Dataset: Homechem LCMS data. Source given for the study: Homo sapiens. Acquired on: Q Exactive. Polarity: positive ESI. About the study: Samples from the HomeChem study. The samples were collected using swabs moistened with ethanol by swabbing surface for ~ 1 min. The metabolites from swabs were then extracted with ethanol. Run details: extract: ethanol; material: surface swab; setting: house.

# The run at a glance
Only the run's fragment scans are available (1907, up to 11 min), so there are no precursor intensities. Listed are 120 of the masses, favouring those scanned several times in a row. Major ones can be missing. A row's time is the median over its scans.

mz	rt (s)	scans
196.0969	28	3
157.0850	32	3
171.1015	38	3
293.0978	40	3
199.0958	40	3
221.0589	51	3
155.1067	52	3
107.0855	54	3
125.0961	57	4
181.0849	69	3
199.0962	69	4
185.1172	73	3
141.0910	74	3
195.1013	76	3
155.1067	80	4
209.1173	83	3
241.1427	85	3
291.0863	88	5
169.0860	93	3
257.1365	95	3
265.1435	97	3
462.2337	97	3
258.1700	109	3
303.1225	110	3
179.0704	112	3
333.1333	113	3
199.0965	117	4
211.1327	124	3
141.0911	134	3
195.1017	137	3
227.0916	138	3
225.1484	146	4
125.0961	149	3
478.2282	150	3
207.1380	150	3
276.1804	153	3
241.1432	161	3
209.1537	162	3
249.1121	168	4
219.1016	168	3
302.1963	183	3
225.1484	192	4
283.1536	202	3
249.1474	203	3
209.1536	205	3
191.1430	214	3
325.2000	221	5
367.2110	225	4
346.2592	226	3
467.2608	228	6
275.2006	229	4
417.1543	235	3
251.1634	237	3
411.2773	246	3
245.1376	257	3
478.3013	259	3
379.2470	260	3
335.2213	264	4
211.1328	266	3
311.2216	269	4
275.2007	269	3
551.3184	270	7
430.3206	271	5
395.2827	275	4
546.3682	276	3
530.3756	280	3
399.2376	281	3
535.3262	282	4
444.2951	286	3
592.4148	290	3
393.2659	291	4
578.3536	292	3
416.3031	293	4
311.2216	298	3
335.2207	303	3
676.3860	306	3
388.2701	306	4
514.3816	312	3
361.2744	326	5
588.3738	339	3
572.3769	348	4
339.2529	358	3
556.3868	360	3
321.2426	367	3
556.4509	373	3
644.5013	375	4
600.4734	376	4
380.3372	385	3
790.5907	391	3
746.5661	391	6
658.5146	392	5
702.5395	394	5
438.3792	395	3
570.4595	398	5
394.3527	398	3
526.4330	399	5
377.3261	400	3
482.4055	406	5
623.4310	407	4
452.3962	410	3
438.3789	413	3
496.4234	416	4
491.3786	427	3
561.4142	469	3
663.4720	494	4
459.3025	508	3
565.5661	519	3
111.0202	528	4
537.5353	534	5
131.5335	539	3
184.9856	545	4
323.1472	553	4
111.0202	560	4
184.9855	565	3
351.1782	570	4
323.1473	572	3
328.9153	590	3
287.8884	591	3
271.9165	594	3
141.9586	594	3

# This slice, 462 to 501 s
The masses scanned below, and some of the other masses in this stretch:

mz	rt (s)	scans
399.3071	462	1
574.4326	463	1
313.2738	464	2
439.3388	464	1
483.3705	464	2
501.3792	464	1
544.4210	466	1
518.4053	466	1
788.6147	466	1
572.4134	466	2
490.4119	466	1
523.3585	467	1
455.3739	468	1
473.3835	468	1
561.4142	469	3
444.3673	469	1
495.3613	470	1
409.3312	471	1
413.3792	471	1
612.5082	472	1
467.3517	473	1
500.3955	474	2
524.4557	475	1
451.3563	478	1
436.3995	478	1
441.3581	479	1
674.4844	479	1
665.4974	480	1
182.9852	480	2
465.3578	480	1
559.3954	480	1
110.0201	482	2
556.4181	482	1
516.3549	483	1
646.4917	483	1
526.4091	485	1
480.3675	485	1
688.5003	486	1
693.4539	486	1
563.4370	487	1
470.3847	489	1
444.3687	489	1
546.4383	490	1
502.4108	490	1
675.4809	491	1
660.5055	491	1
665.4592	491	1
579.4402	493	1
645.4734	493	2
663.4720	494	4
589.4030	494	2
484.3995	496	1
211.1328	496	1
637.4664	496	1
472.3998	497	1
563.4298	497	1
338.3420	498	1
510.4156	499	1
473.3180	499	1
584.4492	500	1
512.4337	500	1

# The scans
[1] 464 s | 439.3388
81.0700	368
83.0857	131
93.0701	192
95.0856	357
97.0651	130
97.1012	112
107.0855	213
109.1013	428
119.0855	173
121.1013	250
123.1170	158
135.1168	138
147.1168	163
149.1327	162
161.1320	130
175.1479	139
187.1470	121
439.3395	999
Small ions: 161.1320 C12H17+, 149.1327 C11H17+, 147.1168 C11H15+, 135.1168 C10H15+, 123.1170 C9H15+, 119.0855 C9H11+, 109.1013 C8H13+, 107.0855 C8H11+, 97.1012 C7H13+, 97.0651 C6H9O+, 95.0856 C7H11+, 93.0701 C7H9+, 83.0857 C6H11+, 81.0700 C6H9+. Ranked ion formulas (unconfirmed): C30H47S+, score 0.18.

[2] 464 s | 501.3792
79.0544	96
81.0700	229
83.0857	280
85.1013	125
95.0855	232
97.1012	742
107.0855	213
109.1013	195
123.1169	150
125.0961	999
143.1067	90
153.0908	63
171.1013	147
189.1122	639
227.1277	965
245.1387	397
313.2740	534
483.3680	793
Tentative composition C28H53O7+.
Assigned peaks: 79.0544: C6H7+ | 81.0700: C6H9+ | 83.0857: C6H11+ | 85.1013: C6H13+ | 95.0855: C7H11+ | 97.1012: C7H13+ | 107.0855: C8H11+ | 109.1013: C8H13+ | 123.1169: C9H15+ | 143.1067: C8H15O2+ | 153.0908: C9H13O2+ | 171.1013: C9H15O3+ | 189.1122: C9H17O4+ | 227.1277: C12H19O4+ | 245.1387: C12H21O5+ | 313.2740: C19H37O3+ | 483.3680: C28H51O6+

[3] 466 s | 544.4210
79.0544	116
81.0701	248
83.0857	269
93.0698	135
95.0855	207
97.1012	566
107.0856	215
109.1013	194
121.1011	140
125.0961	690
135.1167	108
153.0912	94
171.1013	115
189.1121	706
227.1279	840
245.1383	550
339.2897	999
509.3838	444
Tentative composition C30H58NO7+.
Assigned peaks: 79.0544: C6H7+ | 81.0701: C6H9+ | 83.0857: C6H11+ | 93.0698: C7H9+ | 95.0855: C7H11+ | 97.1012: C7H13+ | 107.0856: C8H11+ | 109.1013: C8H13+ | 135.1167: C10H15+ | 153.0912: C9H13O2+ | 171.1013: C9H15O3+ | 189.1121: C9H17O4+ | 227.1279: C12H19O4+ | 245.1383: C12H21O5+ | 339.2897: C21H39O3+ | 509.3838: C30H53O6+

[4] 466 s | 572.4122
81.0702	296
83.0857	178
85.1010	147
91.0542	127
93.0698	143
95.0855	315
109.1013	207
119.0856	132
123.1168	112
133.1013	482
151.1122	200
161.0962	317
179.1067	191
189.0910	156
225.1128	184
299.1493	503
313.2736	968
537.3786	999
Small ions: 151.1122 C10H15O+, 123.1168 C9H15+, 119.0856 C9H11+, 109.1013 C8H13+, 95.0855 C7H11+, 93.0698 C7H9+, 91.0542 C7H7+, 85.1010 C6H13+, 83.0857 C6H11+, 81.0702 C6H9+.

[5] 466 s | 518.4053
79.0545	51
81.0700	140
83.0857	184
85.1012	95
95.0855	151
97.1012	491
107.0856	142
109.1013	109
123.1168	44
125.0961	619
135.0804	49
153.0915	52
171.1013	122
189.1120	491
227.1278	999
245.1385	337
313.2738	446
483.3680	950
Tentative composition C28H56NO7+.
Assigned peaks: 79.0545: C6H7+ | 81.0700: C6H9+ | 83.0857: C6H11+ | 85.1012: C6H13+ | 95.0855: C7H11+ | 97.1012: C7H13+ | 107.0856: C8H11+ | 109.1013: C8H13+ | 123.1168: C9H15+ | 153.0915: C9H13O2+ | 171.1013: C9H15O3+ | 189.1120: C9H17O4+ | 227.1278: C12H19O4+ | 245.1385: C12H21O5+ | 313.2738: C19H37O3+ | 483.3680: C28H51O6+

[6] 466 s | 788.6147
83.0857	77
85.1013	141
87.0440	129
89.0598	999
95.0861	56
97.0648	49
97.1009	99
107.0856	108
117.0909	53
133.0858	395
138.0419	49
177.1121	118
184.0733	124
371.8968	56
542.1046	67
Small ions: 117.0909 C6H13O2+, 107.0856 C8H11+, 97.1009 C7H13+, 95.0861 C7H11+, 89.0598 C4H9O2+, 87.0440 C4H7O2+, 85.1013 C6H13+, 83.0857 C6H11+. Often a marker: 89.0598 (polyethylene glycol unit); isomers are possible.

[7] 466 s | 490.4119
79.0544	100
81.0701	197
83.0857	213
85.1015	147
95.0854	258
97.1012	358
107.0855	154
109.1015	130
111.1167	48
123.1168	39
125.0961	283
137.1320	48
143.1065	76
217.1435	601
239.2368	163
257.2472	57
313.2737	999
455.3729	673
Tentative composition C27H56NO6+.
Assigned peaks: 79.0544: C6H7+ | 81.0701: C6H9+ | 83.0857: C6H11+ | 85.1015: C6H13+ | 95.0854: C7H11+ | 97.1012: C7H13+ | 107.0855: C8H11+ | 109.1015: C8H13+ | 111.1167: C8H15+ | 137.1320: C10H17+ | 143.1065: C8H15O2+ | 217.1435: C11H21O4+ | 239.2368: C16H31O+ | 257.2472: C16H33O2+ | 313.2737: C19H37O3+ | 455.3729: C27H51O5+

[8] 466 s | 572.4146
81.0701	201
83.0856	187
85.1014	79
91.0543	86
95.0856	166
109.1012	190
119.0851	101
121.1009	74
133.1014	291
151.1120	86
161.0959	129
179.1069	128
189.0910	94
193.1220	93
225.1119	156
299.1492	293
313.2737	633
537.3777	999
Tentative composition C31H58NO8+.
Assigned peaks: 81.0701: C6H9+ | 83.0856: C6H11+ | 85.1014: C6H13+ | 91.0543: C7H7+ | 95.0856: C7H11+ | 109.1012: C8H13+ | 119.0851: C9H11+ | 151.1120: C10H15O+ | 161.0959: C11H13O+ | 179.1069: C11H15O2+ | 189.0910: C12H13O2+ | 193.1220: C12H17O2+ | 225.1119: C12H17O4+ | 299.1492: C15H23O6+ | 313.2737: C19H37O3+ | 537.3777: C31H53O7+

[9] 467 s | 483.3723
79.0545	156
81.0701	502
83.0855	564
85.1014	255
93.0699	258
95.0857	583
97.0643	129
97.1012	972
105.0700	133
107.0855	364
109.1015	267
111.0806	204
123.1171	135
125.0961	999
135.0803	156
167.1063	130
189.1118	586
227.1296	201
Small ions: 123.1171 C9H15+, 111.0806 C7H11O+, 109.1015 C8H13+, 107.0855 C8H11+, 105.0700 C8H9+, 97.1012 C7H13+, 95.0857 C7H11+, 93.0699 C7H9+, 85.1014 C6H13+, 83.0855 C6H11+, 81.0701 C6H9+, 79.0545 C6H7+.

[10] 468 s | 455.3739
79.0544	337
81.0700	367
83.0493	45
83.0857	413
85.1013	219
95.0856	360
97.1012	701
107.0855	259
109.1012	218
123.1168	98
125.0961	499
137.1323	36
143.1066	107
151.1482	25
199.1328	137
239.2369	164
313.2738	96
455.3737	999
Tentative composition C27H51O5+. Another ion of the same compound would help confirm this. (p = 0.69).
Assigned peaks: 79.0544: C6H7+ | 81.0700: C6H9+ | 83.0493: C5H7O+ | 83.0857: C6H11+ | 85.1013: C6H13+ | 95.0856: C7H11+ | 97.1012: C7H13+ | 107.0855: C8H11+ | 109.1012: C8H13+ | 123.1168: C9H15+ | 137.1323: C10H17+ | 143.1066: C8H15O2+ | 199.1328: C11H19O3+ | 239.2369: C16H31O+ | 313.2738: C19H37O3+ | 455.3737: C27H51O5+ (precursor)

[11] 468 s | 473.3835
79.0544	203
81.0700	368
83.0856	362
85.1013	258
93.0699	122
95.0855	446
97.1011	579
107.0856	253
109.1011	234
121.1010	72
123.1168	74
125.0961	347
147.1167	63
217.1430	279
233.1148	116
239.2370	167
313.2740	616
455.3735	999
Tentative composition C27H53O6+.
Assigned peaks: 79.0544: C6H7+ | 81.0700: C6H9+ | 83.0856: C6H11+ | 85.1013: C6H13+ | 93.0699: C7H9+ | 95.0855: C7H11+ | 97.1011: C7H13+ | 107.0856: C8H11+ | 109.1011: C8H13+ | 123.1168: C9H15+ | 147.1167: C11H15+ | 217.1430: C11H21O4+ | 239.2370: C16H31O+ | 313.2740: C19H37O3+ | 455.3735: C27H51O5+

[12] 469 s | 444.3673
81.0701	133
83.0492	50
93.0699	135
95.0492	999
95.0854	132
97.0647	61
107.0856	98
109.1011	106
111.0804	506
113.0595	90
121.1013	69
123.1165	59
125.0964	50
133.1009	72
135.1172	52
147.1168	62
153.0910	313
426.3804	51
Ranked ion formulas (unconfirmed): C25H50NO5+, score 0.71. Under C25H50NO5+: fragment formulas: 153.0910 C9H13O2+, 147.1168 C11H15+, 135.1172 C10H15+, 123.1165 C9H15+, 113.0595 C6H9O2+, 111.0804 C7H11O+, 109.1011 C8H13+, 107.0856 C8H11+, 97.0647 C6H9O+, 95.0854 C7H11+, 95.0492 C6H7O+, 93.0699 C7H9+, 83.0492 C5H7O+, 81.0701 C6H9+.

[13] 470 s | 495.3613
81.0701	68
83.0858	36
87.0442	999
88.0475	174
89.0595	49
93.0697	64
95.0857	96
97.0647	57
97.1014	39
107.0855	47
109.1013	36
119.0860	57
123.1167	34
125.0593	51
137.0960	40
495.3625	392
Small ions: 125.0593 C7H9O2+, 119.0860 C9H11+, 97.0647 C6H9O+, 95.0857 C7H11+, 93.0697 C7H9+, 87.0442 C4H7O2+, 81.0701 C6H9+.

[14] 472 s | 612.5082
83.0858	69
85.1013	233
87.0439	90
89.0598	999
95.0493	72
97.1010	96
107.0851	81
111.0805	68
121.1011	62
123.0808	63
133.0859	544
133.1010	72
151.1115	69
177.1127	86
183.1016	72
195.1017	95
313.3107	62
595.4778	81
Small ions: 151.1115 C10H15O+, 111.0805 C7H11O+, 107.0851 C8H11+, 97.1010 C7H13+, 95.0493 C6H7O+, 89.0598 C4H9O2+, 87.0439 C4H7O2+, 85.1013 C6H13+, 83.0858 C6H11+. Often a marker: 89.0598 (polyethylene glycol unit); isomers are possible.

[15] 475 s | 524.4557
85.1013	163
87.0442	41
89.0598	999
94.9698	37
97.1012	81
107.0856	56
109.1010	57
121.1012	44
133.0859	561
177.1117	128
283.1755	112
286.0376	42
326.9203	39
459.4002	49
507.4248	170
Small ions: 109.1010 C8H13+, 107.0856 C8H11+, 97.1012 C7H13+, 89.0598 C4H9O2+, 85.1013 C6H13+. Often a marker: 89.0598 (polyethylene glycol unit); isomers are possible.

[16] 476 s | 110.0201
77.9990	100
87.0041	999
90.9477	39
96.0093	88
Reads as inorganic or metal-containing ion. A better scan would help confirm this. (p = 0.90)

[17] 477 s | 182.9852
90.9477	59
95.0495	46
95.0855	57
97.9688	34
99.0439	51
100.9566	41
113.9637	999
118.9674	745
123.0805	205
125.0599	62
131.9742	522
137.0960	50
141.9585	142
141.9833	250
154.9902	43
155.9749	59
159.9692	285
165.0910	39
Reads as inorganic or metal-containing ion. (p = 0.80)

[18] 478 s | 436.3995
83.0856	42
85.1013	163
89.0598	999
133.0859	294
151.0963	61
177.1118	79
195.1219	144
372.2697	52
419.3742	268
[M+NH4]+ of C24H50O5; probably 2-[2-[2-(2-hexadecoxyethoxy)ethoxy]ethoxy]ethanol, CCCCCCCCCCCCCCCCOCCOCCOCCOCCO or a near isomer. (p = 0.73). Likely class: Organooxygen compounds.
Assigned peaks: 83.0856: C6H11+ | 85.1013: C6H13+ | 151.0963: C6H15O4+ | 195.1219: C8H19O5+ | 419.3742: C24H51O5+

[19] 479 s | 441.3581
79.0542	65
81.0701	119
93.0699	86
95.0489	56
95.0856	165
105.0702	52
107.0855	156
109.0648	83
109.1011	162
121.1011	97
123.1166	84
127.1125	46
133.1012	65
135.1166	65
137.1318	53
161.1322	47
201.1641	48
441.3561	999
Ranked ion formulas (unconfirmed): C26H49O5+, score 0.90. The first would be C26H48O5 as [M+H]+. Under C26H49O5+: fragments: 201.1641 C15H21+, 161.1322 C12H17+, 137.1318 C10H17+, 135.1166 C10H15+, 127.1125 C8H15O+, 123.1166 C9H15+, 109.1011 C8H13+, 109.0648 C7H9O+, 107.0855 C8H11+, 105.0702 C8H9+, 95.0856 C7H11+, 95.0489 C6H7O+, 93.0699 C7H9+, 81.0701 C6H9+, 79.0542 C6H7+.

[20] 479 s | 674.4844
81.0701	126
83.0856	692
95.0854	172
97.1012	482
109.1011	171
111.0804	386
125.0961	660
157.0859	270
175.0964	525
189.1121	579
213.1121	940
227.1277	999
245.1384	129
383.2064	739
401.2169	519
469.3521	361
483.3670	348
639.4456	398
Tentative composition C36H68NO10+.
Assigned peaks: 81.0701: C6H9+ | 83.0856: C6H11+ | 95.0854: C7H11+ | 97.1012: C7H13+ | 109.1011: C8H13+ | 111.0804: C7H11O+ | 157.0859: C8H13O3+ | 175.0964: C8H15O4+ | 189.1121: C9H17O4+ | 213.1121: C11H17O4+ | 227.1277: C12H19O4+ | 245.1384: C12H21O5+ | 401.2169: C20H33O8+ | 469.3521: C27H49O6+ | 483.3670: C28H51O6+ | 639.4456: C36H63O9+

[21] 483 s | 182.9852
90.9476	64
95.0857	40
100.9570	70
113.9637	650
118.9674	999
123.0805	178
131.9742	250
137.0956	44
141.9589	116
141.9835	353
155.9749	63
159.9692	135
Reads as inorganic or metal-containing ion. (p = 0.80)

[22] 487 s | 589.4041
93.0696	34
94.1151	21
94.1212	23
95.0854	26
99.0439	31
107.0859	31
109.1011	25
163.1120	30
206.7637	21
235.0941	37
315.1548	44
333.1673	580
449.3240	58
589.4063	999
Small ions: 163.1120 C11H15O+, 107.0859 C8H11+, 99.0439 C5H7O2+, 93.0696 C7H9+.

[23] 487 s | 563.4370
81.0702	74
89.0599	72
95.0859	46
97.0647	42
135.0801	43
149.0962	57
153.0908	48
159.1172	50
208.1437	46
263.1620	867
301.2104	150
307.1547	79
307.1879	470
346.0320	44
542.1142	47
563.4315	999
Small ions: 159.1172 C12H15+, 149.0962 C10H13O+, 95.0859 C7H11+, 89.0599 C4H9O2+, 81.0702 C6H9+.

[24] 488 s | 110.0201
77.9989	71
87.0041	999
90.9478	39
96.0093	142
Reads as inorganic or metal-containing ion. (p = 0.92)

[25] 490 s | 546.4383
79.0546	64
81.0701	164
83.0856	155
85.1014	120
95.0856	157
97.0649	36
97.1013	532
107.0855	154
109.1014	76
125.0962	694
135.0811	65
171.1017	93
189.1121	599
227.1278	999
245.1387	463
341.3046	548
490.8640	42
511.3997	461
C30H60NO7+; most likely C30H56O7 as [M+NH4]+. No structure assigned. (p = 0.97). Likely class: Glycerolipids.
Assigned peaks: 79.0546: C6H7+ | 81.0701: C6H9+ | 83.0856: C6H11+ | 85.1014: C6H13+ | 95.0856: C7H11+ | 97.1013: C7H13+ | 107.0855: C8H11+ | 109.1014: C8H13+ | 171.1017: C9H15O3+ | 189.1121: C9H17O4+ | 227.1278: C12H19O4+ | 245.1387: C12H21O5+ | 341.3046: C21H41O3+ | 511.3997: C30H55O6+

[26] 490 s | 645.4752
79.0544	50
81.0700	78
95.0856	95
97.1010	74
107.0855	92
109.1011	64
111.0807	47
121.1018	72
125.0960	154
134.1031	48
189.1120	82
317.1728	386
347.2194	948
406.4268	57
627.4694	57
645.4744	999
Tentative composition C36H67O9+. What was isolated is the M+2 isotope of that ion.

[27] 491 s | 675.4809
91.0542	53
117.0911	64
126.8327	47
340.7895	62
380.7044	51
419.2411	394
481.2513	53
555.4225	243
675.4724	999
Ranked ion formulas (unconfirmed): C38H68NaO8+, score 0.50. The first would be C38H68O8 as [M+Na]+. Under C38H68NaO8+: peaks explained: 555.4225 C30H60NaO7+, 419.2411 C22H36NaO6+, 117.0911 C6H13O2+, 91.0542 C7H7+.

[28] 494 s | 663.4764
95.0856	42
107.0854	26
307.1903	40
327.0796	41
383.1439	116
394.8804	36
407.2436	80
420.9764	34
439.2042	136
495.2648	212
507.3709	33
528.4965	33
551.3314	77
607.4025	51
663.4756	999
Small ions: 107.0854 C8H11+, 95.0856 C7H11+.

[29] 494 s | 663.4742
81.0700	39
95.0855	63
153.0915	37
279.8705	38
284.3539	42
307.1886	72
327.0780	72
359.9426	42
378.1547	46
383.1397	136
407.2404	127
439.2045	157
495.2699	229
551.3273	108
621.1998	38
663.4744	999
Small ions: 153.0915 C9H13O2+, 95.0855 C7H11+, 81.0700 C6H9+.

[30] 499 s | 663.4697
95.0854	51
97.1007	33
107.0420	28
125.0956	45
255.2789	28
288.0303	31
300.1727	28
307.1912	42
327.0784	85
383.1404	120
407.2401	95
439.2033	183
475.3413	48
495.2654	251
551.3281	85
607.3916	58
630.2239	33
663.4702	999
Small ions: 97.1007 C7H13+, 95.0854 C7H11+.

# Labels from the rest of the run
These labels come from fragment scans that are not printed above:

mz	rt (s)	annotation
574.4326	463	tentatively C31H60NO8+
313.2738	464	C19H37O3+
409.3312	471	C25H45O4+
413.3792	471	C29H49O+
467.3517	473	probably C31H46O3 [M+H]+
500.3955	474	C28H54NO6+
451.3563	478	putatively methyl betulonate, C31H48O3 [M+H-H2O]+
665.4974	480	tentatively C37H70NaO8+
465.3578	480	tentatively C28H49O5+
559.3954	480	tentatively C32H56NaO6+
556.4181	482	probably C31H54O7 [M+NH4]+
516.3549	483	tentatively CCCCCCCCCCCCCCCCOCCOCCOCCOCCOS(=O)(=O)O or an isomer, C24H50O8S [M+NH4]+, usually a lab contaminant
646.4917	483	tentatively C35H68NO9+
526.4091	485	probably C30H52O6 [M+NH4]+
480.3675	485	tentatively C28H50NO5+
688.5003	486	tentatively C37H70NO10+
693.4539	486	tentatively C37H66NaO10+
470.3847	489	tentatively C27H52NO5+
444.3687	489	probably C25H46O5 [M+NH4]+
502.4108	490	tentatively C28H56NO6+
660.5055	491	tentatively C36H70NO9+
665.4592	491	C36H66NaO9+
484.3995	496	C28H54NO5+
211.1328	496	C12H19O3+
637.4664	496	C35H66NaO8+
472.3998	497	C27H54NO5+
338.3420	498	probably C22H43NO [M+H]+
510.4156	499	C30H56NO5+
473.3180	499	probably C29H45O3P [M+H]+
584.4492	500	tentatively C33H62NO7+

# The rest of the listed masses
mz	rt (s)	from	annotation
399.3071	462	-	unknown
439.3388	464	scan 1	unknown
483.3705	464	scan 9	unknown
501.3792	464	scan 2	tentatively C28H53O7+
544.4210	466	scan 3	tentatively C30H58NO7+
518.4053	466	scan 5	tentatively C28H56NO7+
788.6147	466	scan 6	unknown
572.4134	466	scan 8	tentatively C31H58NO8+
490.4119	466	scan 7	tentatively C27H56NO6+
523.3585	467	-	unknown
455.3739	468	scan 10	tentatively C27H51O5+
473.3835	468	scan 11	tentatively C27H53O6+
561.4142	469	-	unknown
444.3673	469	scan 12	unknown
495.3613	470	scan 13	unknown
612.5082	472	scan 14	unknown
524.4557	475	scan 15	unknown
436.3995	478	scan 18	likely 2-[2-[2-(2-hexadecoxyethoxy)ethoxy]ethoxy]ethanol or an isomer, C24H50O5 [M+NH4]+, usually a lab contaminant
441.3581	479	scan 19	unknown
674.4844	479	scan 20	tentatively C36H68NO10+
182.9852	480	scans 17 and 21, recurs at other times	probably an inorganic or metal-containing ion (perhaps background, or a peak's tail)
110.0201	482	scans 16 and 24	probably an inorganic or metal-containing ion
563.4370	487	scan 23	unknown
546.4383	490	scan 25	probably C30H56O7 [M+NH4]+
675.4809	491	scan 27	unknown
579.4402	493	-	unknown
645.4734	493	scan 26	perhaps an isotope peak of C36H67O9+
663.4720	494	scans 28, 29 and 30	unknown
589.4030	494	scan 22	unknown
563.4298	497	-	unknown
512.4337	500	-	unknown